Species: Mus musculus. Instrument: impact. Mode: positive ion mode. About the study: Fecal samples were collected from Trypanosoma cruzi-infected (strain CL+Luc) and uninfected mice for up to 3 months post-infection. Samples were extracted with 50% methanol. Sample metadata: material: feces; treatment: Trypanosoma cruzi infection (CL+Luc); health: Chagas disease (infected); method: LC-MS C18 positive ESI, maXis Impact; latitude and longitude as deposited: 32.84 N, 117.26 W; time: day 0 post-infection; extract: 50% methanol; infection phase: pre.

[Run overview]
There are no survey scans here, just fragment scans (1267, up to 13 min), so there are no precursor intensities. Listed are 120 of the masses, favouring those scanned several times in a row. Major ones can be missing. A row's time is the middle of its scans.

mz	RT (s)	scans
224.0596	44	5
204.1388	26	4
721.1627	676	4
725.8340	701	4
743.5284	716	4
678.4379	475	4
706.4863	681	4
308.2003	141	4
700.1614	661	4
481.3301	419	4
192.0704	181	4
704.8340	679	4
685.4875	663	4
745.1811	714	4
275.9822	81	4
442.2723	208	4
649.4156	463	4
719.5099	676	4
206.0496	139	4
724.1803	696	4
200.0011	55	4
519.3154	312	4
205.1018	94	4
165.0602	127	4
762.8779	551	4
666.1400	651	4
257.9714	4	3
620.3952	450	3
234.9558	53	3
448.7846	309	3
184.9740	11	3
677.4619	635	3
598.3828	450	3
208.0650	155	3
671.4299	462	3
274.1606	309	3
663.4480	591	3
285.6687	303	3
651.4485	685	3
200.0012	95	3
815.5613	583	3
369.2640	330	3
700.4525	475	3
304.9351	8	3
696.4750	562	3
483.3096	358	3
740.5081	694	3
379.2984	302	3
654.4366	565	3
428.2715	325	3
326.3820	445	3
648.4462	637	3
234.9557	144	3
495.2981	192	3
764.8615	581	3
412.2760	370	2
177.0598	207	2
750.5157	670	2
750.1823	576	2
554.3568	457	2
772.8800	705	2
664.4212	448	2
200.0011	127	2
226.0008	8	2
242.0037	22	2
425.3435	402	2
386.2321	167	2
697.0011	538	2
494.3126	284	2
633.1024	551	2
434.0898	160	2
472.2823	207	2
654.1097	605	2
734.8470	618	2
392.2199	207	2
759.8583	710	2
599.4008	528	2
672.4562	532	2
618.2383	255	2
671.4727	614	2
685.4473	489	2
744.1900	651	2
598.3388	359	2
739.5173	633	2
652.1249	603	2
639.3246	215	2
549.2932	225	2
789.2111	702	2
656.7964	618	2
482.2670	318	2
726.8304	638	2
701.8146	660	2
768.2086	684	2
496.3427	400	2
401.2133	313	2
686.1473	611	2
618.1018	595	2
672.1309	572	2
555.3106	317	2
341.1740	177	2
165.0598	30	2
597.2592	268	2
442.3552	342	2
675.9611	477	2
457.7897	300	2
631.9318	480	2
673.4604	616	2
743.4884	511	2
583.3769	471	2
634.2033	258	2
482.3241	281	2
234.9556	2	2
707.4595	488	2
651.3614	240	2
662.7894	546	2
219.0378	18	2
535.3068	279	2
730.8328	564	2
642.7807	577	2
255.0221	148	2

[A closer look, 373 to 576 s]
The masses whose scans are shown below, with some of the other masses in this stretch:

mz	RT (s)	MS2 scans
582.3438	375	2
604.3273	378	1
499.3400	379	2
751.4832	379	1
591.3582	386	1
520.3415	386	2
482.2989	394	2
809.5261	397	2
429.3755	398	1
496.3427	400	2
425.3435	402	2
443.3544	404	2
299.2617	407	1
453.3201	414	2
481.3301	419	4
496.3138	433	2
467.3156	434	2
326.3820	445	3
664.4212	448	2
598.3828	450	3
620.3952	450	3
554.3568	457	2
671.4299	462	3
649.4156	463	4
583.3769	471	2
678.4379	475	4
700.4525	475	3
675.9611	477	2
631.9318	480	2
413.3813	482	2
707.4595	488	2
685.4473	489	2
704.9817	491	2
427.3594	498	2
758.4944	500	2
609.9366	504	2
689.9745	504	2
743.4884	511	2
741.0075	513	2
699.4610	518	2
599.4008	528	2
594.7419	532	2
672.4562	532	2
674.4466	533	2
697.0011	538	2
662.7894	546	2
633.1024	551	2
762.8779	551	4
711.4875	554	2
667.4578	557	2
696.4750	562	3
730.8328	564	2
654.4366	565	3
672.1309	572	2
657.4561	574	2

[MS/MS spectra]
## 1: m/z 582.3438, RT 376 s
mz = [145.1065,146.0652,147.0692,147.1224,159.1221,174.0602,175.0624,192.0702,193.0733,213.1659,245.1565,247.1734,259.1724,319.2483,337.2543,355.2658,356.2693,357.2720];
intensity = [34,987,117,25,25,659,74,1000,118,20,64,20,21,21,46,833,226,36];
Composition C34H48NO7+; not identified further. This scan alone may not settle the call.

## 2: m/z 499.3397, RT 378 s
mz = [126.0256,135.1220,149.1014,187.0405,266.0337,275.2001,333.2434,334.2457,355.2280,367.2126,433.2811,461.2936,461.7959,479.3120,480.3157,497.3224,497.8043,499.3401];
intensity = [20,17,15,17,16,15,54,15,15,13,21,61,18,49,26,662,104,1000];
Candidate ion formulas, none certain: C26H47N2O7+, score 0.13.

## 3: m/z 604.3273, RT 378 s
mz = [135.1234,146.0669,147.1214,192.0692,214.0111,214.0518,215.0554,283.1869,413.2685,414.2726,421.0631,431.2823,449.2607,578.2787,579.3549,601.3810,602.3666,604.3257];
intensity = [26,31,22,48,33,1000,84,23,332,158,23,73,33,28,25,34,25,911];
Best ion formula, uncertain: C34H47NNaO7+.
Candidates for C34H47NO7 [M+Na]+, with the chance of each: CC(CCC(=O)O)C1CCC2C3C(O)CC4CC(OC(=O)CC5C(=O)Nc6ccccc65)CCC4(C)C3CC(O)C12C (in silico), p=0.23; other, p=0.77
Annotated peaks: m/z 214.0518 C12H8NO3+; m/z 604.3257 precursor

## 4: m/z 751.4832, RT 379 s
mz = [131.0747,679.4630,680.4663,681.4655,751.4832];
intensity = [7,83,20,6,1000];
Best ion formula, uncertain: C36H72NaO14+. This ion alone may not settle the call.

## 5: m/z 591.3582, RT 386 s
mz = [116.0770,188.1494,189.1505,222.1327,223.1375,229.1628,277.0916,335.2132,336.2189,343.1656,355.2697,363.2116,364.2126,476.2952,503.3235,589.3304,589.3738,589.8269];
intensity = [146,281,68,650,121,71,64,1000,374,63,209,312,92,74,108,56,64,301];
Best ion formula, uncertain: C34H47N4O5+.
Annotated peaks: m/z 335.2132 C22H27N2O+; m/z 343.1656 C19H23N2O4+; m/z 355.2697 C18H35N4O3+; m/z 363.2116 C23H27N2O2+; m/z 476.2952 C29H38N3O3+

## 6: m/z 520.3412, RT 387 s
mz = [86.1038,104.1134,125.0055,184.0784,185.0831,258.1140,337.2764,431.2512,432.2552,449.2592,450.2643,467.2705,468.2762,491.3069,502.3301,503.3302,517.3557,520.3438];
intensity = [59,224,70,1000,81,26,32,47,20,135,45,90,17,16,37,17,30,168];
Likely formula C26H50NO7P ([M+H]+, ion C26H51NO7P+). Class: Glycerophospholipids.
Annotated peaks: m/z 184.0784 C12H10NO+; m/z 520.3438 precursor

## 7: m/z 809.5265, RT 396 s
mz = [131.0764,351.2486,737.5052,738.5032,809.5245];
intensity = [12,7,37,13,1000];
Best ion formula, uncertain: C39H78NaO15+. This ion alone may not settle the call.

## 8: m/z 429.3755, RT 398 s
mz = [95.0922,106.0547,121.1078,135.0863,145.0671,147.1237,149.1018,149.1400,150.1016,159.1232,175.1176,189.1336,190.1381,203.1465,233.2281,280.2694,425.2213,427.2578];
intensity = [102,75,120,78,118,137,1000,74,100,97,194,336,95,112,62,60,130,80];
Best ion formula, uncertain: C29H49O2+. Some main peaks are unassigned, so the spectrum may be mixed.

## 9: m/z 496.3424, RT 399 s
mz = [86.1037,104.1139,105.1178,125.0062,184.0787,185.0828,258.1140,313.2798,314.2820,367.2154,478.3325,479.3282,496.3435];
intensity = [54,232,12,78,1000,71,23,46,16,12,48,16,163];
Composition C24H51NO7P+; not identified further. This scan alone may not settle the call. Some main peaks are unassigned, so the spectrum may be mixed.

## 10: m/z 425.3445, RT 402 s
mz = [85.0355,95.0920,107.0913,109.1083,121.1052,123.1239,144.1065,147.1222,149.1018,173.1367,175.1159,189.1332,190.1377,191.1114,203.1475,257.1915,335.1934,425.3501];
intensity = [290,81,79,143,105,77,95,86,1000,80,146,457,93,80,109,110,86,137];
Best ion formula, uncertain: C29H45O2+. Some main peaks are unassigned, so the spectrum may be mixed.

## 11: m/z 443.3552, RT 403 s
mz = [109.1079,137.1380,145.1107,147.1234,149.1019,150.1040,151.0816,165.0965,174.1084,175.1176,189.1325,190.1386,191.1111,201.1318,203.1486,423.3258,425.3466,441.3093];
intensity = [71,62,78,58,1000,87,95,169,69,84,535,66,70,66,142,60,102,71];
Composition C29H47O3+; not identified further. This scan alone may not settle the call. Some main peaks are unassigned, so the spectrum may be mixed.

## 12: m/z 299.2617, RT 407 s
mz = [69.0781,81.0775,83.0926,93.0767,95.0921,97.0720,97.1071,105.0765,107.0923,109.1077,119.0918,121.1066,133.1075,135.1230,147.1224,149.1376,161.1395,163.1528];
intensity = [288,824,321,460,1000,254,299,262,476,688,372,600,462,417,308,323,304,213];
Composition C18H35O3+; not identified further. This ion alone may not settle the call. Some main peaks are unassigned, so the spectrum may be mixed.

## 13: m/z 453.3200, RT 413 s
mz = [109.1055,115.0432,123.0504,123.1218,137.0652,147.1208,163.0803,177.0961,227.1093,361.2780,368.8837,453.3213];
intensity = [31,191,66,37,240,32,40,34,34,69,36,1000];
Composition C24H46NaO6+; not identified further. This scan alone may not settle the call.

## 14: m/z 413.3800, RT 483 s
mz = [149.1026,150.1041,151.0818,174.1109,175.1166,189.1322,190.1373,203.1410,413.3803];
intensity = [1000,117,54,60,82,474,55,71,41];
Best ion formula, uncertain: C29H49O+. This scan alone may not settle the call. Some main peaks are unassigned, so the spectrum may be mixed.

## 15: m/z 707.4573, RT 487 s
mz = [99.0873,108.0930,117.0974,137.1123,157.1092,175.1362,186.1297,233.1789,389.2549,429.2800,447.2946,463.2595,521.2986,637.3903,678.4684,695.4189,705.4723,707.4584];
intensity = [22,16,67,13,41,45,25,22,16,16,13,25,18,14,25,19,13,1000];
Best ion formula, uncertain: C34H68NaO13+. This scan alone may not settle the call.

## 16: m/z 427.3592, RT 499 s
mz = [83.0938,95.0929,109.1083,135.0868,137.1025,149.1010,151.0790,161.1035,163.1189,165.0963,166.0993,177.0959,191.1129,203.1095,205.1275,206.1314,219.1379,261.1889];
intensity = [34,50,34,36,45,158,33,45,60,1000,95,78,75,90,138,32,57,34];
Composition C29H47O2+; not identified further. This scan alone may not settle the call. Some main peaks are unassigned, so the spectrum may be mixed.

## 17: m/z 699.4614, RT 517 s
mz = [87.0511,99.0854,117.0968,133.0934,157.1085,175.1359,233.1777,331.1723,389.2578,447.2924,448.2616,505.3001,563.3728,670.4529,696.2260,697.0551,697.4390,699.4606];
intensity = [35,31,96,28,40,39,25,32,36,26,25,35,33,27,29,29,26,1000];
Unassigned.

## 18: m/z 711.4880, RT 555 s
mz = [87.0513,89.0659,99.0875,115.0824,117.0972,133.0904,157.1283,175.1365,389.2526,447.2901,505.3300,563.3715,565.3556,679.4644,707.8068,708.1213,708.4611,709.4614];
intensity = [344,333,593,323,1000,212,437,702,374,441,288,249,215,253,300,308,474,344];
Mass differences fit CH4O to 679.4644.

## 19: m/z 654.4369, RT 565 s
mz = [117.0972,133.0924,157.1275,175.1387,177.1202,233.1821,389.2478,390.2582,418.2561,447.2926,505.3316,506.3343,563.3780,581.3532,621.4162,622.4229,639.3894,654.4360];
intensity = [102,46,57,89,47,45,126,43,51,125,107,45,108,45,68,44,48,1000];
Mass differences fit C3H9NO2 to 563.3780.

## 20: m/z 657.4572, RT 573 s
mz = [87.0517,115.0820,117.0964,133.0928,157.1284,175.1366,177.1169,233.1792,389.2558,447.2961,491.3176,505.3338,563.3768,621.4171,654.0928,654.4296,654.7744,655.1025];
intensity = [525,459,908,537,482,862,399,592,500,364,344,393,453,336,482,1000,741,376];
Best ion formula, uncertain: C34H66NaO10+. This spectrum alone may not be enough to confirm it. Some main peaks are unassigned, so the spectrum may be mixed.

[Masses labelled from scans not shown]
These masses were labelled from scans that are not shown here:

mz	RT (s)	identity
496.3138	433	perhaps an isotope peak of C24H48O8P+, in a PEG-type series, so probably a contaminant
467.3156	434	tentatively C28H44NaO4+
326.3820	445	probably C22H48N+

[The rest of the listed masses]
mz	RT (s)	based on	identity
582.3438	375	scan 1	probably C34H48NO7+
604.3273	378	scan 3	tentatively C34H47NNaO7+
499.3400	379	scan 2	unassigned
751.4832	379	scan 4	tentatively C36H72NaO14+
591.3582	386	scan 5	tentatively C34H47N4O5+
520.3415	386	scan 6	probably C26H50NO7P [M+H]+
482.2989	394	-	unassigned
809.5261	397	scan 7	tentatively C39H78NaO15+
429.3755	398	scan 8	tentatively C29H49O2+ (the spectrum may be mixed)
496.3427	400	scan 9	probably C24H51NO7P+ (the spectrum may be mixed)
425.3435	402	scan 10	tentatively C29H45O2+ (the spectrum may be mixed)
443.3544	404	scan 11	probably C29H47O3+ (the spectrum may be mixed)
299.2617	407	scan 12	probably C18H35O3+ (the spectrum may be mixed)
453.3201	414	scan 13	probably C24H46NaO6+
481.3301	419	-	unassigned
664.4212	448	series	probably a PEG-type polymer or detergent, in a series 44.026 Da apart in neutral mass
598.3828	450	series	probably a PEG-type polymer or detergent, in a series 44.026 Da apart in neutral mass
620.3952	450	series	probably a PEG-type polymer or detergent, in a series 44.026 Da apart in neutral mass
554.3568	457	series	probably a PEG-type polymer or detergent, in a series 44.026 Da apart in neutral mass
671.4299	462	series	probably a PEG-type polymer or detergent, in a series 44.026 Da apart in neutral mass
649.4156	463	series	probably a PEG-type polymer or detergent, in a series 44.026 Da apart in neutral mass
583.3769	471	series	probably a PEG-type polymer or detergent, in a series 44.026 Da apart in neutral mass
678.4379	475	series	probably a PEG-type polymer or detergent, in a series 44.026 Da apart in neutral mass
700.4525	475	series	probably a PEG-type polymer or detergent, in a series 44.026 Da apart in neutral mass
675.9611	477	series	probably a PEG-type polymer or detergent, in a series 44.026 Da apart in neutral mass
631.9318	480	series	probably a PEG-type polymer or detergent, in a series 44.026 Da apart in neutral mass
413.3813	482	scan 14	tentatively C29H49O+ (the spectrum may be mixed)
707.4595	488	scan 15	tentatively C34H68NaO13+, in a PEG-type series, so probably a contaminant
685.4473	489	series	probably a PEG-type polymer or detergent, in a series 44.026 Da apart in neutral mass
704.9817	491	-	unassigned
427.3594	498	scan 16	probably C29H47O2+ (the spectrum may be mixed)
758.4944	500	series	probably a PEG-type polymer or detergent, in a series 44.026 Da apart in neutral mass
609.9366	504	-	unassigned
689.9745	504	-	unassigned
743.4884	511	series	probably a PEG-type polymer or detergent, in a series 44.026 Da apart in neutral mass
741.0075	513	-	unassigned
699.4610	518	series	probably a PEG-type polymer or detergent, in a series 44.026 Da apart in neutral mass
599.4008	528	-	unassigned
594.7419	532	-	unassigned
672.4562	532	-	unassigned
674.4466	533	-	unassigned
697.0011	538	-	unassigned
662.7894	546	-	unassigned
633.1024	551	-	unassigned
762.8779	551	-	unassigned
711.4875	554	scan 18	unassigned
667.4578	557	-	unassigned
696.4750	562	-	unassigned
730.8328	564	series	probably a PEG-type polymer or detergent, in a series 44.026 Da apart in neutral mass
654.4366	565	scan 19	unassigned
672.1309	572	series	probably a PEG-type polymer or detergent, in a series 44.026 Da apart in neutral mass
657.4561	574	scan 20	tentatively C34H66NaO10+ (the spectrum may be mixed), in a PEG-type series, so probably a contaminant